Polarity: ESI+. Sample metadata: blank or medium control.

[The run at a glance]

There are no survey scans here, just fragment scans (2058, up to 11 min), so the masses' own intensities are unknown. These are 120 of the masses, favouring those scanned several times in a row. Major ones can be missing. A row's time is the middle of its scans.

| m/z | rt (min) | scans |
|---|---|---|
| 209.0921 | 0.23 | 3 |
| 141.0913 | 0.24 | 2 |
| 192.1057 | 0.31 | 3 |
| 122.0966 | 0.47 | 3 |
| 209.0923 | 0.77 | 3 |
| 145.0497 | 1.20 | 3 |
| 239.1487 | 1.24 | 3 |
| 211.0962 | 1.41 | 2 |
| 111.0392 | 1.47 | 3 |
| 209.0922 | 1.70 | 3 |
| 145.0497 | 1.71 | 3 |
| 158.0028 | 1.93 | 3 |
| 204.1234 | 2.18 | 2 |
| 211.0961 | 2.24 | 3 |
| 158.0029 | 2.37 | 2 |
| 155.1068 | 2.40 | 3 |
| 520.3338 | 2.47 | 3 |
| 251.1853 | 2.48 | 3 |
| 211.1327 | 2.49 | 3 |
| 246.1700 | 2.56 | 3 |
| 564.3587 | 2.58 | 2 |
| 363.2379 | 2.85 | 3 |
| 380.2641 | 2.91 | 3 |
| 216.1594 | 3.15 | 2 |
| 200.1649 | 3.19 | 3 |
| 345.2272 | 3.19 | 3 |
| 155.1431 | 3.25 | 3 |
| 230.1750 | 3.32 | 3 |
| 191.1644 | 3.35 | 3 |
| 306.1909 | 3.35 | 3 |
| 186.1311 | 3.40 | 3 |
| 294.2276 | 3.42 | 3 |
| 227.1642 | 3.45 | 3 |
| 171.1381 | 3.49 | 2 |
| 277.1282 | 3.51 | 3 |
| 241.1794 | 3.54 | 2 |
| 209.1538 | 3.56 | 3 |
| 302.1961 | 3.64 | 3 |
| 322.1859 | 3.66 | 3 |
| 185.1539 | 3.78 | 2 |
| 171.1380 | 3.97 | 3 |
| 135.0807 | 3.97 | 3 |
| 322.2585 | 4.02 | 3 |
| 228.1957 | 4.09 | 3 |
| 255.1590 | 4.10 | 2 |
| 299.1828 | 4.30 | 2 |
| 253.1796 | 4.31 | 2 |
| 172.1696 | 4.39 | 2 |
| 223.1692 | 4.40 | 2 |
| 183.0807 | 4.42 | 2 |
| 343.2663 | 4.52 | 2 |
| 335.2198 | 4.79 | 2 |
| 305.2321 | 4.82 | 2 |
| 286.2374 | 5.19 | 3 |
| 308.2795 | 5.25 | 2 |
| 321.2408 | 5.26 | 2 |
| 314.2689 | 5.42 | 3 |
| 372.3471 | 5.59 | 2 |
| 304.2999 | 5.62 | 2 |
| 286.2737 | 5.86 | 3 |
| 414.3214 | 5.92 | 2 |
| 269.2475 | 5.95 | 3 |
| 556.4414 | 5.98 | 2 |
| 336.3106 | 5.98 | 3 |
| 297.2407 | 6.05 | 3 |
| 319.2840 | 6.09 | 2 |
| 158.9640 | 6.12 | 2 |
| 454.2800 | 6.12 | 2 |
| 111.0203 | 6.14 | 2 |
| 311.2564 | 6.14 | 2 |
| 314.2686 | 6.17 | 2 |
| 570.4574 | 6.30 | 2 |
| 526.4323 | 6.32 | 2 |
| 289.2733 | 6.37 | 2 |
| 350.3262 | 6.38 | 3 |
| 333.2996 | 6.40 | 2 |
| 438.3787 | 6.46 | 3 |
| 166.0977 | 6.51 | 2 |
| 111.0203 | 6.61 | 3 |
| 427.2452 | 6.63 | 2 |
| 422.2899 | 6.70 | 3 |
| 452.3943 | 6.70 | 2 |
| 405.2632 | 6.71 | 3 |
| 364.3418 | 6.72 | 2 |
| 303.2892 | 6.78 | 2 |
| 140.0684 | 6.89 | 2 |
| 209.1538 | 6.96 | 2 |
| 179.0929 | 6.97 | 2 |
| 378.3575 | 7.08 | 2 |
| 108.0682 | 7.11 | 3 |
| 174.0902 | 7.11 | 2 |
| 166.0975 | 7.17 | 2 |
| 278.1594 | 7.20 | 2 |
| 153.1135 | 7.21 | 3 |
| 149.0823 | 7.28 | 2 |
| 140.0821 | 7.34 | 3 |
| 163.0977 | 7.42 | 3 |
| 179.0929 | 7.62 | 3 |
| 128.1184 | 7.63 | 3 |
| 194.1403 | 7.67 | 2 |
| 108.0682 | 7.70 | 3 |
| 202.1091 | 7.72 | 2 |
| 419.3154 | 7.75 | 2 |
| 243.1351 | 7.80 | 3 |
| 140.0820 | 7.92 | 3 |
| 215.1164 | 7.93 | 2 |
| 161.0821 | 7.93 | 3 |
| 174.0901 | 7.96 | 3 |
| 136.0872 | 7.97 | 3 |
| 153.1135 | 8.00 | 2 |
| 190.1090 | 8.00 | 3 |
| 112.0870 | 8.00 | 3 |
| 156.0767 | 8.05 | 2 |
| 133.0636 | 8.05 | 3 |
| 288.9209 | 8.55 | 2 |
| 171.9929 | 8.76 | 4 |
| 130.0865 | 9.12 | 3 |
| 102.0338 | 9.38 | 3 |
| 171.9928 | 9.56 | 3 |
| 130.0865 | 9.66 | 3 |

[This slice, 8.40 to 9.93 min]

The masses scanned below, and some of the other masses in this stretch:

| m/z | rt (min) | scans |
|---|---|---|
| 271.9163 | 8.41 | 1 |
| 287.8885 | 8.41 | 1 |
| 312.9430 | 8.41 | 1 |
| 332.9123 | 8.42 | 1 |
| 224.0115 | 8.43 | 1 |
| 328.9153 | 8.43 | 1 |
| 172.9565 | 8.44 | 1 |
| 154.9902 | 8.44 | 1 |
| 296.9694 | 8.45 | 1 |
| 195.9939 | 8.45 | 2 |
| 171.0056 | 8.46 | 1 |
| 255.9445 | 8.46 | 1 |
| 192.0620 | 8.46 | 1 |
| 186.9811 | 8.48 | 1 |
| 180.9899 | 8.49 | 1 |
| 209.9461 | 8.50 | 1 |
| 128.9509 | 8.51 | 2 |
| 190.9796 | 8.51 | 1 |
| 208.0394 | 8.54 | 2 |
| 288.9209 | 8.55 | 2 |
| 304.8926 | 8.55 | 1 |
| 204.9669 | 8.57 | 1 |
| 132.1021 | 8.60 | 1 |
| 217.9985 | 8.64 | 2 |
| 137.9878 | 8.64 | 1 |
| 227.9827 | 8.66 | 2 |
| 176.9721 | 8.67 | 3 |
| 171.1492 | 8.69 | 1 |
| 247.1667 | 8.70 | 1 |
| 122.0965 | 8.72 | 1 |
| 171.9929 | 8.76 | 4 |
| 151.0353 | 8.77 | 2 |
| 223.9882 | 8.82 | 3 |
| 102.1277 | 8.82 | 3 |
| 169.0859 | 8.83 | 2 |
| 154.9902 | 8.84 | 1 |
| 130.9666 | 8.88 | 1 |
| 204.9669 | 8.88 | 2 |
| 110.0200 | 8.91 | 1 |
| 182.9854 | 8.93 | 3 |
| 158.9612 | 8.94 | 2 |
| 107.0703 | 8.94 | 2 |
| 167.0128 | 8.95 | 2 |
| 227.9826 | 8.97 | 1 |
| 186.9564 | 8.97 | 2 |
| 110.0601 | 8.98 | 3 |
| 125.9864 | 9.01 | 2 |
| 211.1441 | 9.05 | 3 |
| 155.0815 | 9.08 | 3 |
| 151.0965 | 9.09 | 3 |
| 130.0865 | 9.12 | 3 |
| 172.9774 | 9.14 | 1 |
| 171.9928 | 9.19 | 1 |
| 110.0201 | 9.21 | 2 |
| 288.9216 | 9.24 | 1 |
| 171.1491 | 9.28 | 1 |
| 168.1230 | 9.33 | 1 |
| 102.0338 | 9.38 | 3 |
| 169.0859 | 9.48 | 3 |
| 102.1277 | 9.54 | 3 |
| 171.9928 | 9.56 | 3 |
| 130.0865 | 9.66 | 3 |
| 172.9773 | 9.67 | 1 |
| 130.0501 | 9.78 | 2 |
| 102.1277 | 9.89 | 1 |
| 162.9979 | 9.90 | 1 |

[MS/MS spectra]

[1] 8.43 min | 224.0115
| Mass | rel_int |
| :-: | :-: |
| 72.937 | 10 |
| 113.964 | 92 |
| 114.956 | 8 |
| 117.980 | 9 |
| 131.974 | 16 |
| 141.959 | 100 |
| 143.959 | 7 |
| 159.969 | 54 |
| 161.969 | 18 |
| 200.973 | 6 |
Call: Likely inorganic or metal-containing ion.

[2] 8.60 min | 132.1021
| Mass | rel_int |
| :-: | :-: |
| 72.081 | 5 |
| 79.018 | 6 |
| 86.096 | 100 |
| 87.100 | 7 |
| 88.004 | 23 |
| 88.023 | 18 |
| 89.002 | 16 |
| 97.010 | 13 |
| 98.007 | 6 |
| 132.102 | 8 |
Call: [M+H]+ of C6H13NO2; a weak lead is Leucine, CC(C)CC(N)C(=O)O or something close to it. Class: Carboxylic acids and derivatives.
Peak assignments: 132.102: C6H14NO2+ (precursor) | 86.096: C5H12N+ (loss of CH2O2) | 72.081: C4H10N+ (loss of C2H4O2)

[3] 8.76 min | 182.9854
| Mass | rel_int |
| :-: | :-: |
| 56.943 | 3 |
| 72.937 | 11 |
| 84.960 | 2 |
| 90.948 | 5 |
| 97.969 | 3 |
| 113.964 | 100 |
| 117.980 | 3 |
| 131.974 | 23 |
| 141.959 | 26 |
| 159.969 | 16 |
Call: Likely inorganic or metal-containing ion.

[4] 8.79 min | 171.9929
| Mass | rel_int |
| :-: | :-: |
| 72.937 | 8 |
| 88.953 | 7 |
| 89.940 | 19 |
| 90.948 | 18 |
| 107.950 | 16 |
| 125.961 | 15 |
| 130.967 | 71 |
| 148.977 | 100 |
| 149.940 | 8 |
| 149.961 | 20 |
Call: Likely inorganic or metal-containing ion.

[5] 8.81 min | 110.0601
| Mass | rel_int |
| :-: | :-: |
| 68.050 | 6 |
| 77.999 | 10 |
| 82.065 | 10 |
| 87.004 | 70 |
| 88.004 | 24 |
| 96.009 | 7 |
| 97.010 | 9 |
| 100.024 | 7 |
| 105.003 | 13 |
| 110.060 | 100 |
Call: Best ion formula, uncertain: C6H8NO+. May be an in-source fragment.

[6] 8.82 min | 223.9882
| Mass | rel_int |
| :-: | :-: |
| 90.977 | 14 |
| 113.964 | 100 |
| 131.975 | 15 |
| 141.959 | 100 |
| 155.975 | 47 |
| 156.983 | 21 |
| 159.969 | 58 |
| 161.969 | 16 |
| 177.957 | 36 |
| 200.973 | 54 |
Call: Likely inorganic or metal-containing ion.

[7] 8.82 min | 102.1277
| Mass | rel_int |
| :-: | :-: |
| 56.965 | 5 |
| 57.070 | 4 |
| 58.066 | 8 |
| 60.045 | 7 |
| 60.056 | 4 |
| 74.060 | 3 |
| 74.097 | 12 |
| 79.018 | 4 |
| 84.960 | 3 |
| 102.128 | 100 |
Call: Likely Triethylamine, CCN(CC)CC (C6H15N, [M+H]+).

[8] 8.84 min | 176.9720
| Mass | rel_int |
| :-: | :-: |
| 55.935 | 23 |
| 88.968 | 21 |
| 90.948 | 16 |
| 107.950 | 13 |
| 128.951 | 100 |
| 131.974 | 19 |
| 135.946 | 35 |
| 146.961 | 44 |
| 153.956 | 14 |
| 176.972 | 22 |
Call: Likely inorganic or metal-containing ion.

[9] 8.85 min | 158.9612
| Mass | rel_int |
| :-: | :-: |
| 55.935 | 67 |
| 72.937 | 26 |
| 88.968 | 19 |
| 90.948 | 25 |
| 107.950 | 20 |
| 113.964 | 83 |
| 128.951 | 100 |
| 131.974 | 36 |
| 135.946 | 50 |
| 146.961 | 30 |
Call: Likely inorganic or metal-containing ion.

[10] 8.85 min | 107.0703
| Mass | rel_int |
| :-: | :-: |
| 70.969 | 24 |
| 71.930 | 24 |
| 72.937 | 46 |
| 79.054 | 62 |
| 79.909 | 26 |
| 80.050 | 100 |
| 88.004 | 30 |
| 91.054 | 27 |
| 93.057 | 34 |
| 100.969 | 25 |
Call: C4H11O3+; most likely C4H10O3 as [M+H]+. No structure assigned. Much of the strong signal is not assigned to this ion.

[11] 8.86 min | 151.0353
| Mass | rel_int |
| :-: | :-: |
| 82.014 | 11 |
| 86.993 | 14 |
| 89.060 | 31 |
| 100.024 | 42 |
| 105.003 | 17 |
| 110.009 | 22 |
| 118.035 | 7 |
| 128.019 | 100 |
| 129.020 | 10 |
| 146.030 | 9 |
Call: Likely magnesium adduct ion: MgC5H7N2O2+.

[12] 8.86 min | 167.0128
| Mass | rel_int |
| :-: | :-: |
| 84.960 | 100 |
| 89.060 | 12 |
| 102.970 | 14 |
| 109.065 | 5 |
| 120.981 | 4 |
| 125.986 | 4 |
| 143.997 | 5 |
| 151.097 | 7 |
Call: Likely inorganic or metal-containing ion.

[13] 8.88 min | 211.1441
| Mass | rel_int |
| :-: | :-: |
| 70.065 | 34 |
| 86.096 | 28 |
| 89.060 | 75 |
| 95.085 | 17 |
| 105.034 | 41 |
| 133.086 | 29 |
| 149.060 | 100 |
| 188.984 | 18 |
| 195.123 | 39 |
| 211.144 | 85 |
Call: C11H19N2O2+; most likely C11H18N2O2 as [M+H]+. No structure assigned.
Peak assignments: 211.144: C11H19N2O2+ (precursor) | 105.034: C7H5O+ | 95.085: C7H11+ (loss of C4H8N2O2) | 86.096: C5H12N+ (loss of C6H7NO2) | 70.065: C4H8N+ (loss of C7H11NO2)

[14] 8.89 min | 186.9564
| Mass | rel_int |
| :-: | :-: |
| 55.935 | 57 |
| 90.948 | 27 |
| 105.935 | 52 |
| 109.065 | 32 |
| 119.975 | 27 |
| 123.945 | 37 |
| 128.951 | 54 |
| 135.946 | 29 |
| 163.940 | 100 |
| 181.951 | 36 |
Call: Likely inorganic or metal-containing ion.

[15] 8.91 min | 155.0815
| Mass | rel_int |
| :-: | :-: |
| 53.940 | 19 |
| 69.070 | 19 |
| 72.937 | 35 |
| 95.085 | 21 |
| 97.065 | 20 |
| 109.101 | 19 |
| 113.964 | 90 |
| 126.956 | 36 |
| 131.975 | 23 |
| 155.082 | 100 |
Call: C7H11N2O2+; most likely C7H10N2O2 as [M+H]+. No structure assigned. Much of the strong signal is not assigned to this ion.

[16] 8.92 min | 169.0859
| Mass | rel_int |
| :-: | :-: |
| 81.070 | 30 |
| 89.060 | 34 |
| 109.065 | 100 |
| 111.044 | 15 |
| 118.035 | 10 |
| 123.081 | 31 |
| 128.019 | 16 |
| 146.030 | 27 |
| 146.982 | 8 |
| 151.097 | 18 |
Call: C9H13O3+; most likely C9H12O3 as [M+H]+. No structure assigned.
Peak assignments: 111.044: C6H7O2+ (loss of C3H6O) | 109.065: C7H9O+ (loss of C2H4O2) | 89.060: C4H9O2+ (loss of C5H4O) | 81.070: C6H9+ (loss of C3H4O3)

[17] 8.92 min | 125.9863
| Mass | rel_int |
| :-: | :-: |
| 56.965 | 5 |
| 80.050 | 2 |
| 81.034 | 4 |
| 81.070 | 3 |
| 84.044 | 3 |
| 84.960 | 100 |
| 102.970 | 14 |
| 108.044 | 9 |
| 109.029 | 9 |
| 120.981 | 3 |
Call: Likely calcium adduct ion: CaC3H4NO2+.

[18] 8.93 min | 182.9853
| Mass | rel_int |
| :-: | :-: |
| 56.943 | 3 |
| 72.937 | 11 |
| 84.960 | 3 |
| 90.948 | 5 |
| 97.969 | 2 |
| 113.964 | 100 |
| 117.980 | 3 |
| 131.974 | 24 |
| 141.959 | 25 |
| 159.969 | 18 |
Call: Likely inorganic or metal-containing ion.

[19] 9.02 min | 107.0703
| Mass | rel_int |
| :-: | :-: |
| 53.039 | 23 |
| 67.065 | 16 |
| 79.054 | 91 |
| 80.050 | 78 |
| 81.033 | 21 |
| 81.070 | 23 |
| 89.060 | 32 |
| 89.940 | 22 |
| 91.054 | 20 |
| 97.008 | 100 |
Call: Ion formula C4H11O3+; adduct and structure open. Much of the strong signal is not assigned to this ion.

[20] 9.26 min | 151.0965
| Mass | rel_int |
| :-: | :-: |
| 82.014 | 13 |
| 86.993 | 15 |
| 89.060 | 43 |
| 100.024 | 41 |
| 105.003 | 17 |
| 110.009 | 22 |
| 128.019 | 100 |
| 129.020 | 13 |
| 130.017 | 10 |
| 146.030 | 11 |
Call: Ion formula C6H15O4+; adduct and structure open. Much of the strong signal is not assigned to this ion.

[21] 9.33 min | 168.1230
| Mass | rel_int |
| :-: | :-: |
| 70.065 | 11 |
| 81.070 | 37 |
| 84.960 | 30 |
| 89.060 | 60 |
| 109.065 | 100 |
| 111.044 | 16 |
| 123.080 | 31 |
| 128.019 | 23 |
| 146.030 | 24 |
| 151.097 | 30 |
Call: Ion formula C6H18NO4+; adduct and structure open. Much of the strong signal is not assigned to this ion.

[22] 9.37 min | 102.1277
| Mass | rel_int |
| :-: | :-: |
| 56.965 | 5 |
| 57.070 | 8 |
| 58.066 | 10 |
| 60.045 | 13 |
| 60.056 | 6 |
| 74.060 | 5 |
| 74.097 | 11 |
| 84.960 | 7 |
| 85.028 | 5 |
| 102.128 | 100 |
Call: Best ion formula, uncertain: C6H16N+.

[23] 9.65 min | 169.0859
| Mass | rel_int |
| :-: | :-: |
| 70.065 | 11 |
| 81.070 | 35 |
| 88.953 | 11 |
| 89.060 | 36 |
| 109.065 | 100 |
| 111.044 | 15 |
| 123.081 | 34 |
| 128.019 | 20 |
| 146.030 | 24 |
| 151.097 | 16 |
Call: Neutral losses: C2H4O2 to 109.065. Low-mass fragments fit 111.044 C6H7O2+, 109.065 C7H9O+, 89.060 C4H9O2+, 81.070 C6H9+. Often a marker: 89.060 (polyethylene glycol unit); isomers are possible.

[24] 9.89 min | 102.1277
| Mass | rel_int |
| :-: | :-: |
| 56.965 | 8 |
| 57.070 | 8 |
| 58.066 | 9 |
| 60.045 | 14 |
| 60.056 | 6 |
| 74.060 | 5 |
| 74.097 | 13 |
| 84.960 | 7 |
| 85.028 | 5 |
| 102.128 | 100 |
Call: Best ion formula, uncertain: C6H16N+.

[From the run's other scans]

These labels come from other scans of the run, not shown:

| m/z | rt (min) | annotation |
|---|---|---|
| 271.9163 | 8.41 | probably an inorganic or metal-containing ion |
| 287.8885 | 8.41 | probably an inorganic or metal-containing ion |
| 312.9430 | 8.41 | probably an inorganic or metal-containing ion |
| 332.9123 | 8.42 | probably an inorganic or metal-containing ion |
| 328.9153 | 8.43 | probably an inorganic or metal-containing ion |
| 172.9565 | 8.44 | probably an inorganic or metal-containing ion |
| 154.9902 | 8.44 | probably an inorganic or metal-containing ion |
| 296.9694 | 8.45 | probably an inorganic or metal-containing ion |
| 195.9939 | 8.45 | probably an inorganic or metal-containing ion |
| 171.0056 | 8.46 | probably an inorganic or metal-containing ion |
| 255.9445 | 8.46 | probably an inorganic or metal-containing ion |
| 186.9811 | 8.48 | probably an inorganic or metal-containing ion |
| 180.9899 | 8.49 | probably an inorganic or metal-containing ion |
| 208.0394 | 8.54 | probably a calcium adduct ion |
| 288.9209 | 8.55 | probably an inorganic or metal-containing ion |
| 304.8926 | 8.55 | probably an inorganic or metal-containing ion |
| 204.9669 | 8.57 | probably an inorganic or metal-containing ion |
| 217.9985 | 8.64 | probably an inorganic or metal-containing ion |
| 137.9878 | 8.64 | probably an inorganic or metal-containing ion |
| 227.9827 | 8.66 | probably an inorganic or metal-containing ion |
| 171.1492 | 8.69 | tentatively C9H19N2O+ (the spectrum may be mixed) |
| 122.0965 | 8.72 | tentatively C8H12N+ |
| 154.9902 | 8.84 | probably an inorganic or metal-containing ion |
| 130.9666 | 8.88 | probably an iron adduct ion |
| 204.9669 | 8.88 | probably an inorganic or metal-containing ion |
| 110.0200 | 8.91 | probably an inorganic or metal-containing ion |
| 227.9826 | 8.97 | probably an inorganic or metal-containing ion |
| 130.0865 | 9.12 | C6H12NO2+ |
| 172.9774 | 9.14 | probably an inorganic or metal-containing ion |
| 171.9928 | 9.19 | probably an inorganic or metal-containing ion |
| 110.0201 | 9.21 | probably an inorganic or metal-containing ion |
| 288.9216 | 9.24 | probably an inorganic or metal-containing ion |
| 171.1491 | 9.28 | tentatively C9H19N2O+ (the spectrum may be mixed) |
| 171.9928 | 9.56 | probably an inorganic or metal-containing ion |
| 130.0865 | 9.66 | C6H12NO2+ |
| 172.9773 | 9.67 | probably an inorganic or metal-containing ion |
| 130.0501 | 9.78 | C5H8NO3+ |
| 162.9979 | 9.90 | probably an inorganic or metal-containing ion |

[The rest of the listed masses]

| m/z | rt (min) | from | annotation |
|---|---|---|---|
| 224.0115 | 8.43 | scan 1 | probably an inorganic or metal-containing ion |
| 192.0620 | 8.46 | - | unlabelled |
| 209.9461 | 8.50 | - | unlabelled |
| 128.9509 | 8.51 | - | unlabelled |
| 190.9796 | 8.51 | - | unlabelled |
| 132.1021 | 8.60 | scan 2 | tentatively Leucine or an isomer, C6H13NO2 [M+H]+ |
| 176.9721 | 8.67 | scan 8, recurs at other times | probably an inorganic or metal-containing ion (perhaps background, or a peak's tail) |
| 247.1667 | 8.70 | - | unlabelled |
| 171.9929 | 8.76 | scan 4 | probably an inorganic or metal-containing ion |
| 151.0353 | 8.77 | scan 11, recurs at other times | probably a magnesium adduct ion (perhaps background, or a peak's tail) |
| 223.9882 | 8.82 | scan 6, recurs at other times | probably an inorganic or metal-containing ion (perhaps background, or a peak's tail) |
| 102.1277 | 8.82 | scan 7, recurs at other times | likely Triethylamine, C6H15N [M+H]+, usually a lab contaminant (perhaps background, or a peak's tail) |
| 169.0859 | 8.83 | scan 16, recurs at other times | probably C9H12O3 [M+H]+ (perhaps background, or a peak's tail) |
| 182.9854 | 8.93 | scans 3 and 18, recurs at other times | probably an inorganic or metal-containing ion (perhaps background, or a peak's tail) |
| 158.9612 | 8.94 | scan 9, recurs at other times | probably an inorganic or metal-containing ion (perhaps background, or a peak's tail) |
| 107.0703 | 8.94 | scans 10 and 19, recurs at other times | probably C4H10O3 [M+H]+ (the spectrum may be mixed) (perhaps background, or a peak's tail) |
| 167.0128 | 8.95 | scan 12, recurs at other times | probably an inorganic or metal-containing ion (perhaps background, or a peak's tail) |
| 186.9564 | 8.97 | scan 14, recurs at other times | probably an inorganic or metal-containing ion (perhaps background, or a peak's tail) |
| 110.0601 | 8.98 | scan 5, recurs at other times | tentatively C6H8NO+ (perhaps background, or a peak's tail) |
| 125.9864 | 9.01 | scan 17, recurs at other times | probably a calcium adduct ion (perhaps background, or a peak's tail) |
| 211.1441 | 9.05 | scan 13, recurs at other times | probably C11H18N2O2 [M+H]+ (perhaps background, or a peak's tail) |
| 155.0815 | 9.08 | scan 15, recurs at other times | probably C7H10N2O2 [M+H]+ (the spectrum may be mixed) (perhaps background, or a peak's tail) |
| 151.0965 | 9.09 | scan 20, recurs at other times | probably C6H15O4+ (the spectrum may be mixed) (perhaps background, or a peak's tail) |
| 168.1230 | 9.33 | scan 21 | probably C6H18NO4+ (the spectrum may be mixed) |
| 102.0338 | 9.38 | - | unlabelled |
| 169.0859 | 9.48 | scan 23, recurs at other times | unlabelled (perhaps background, or a peak's tail) |
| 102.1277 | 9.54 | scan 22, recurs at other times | tentatively C6H16N+ (perhaps background, or a peak's tail) |
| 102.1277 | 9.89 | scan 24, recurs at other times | tentatively C6H16N+ (perhaps background, or a peak's tail) |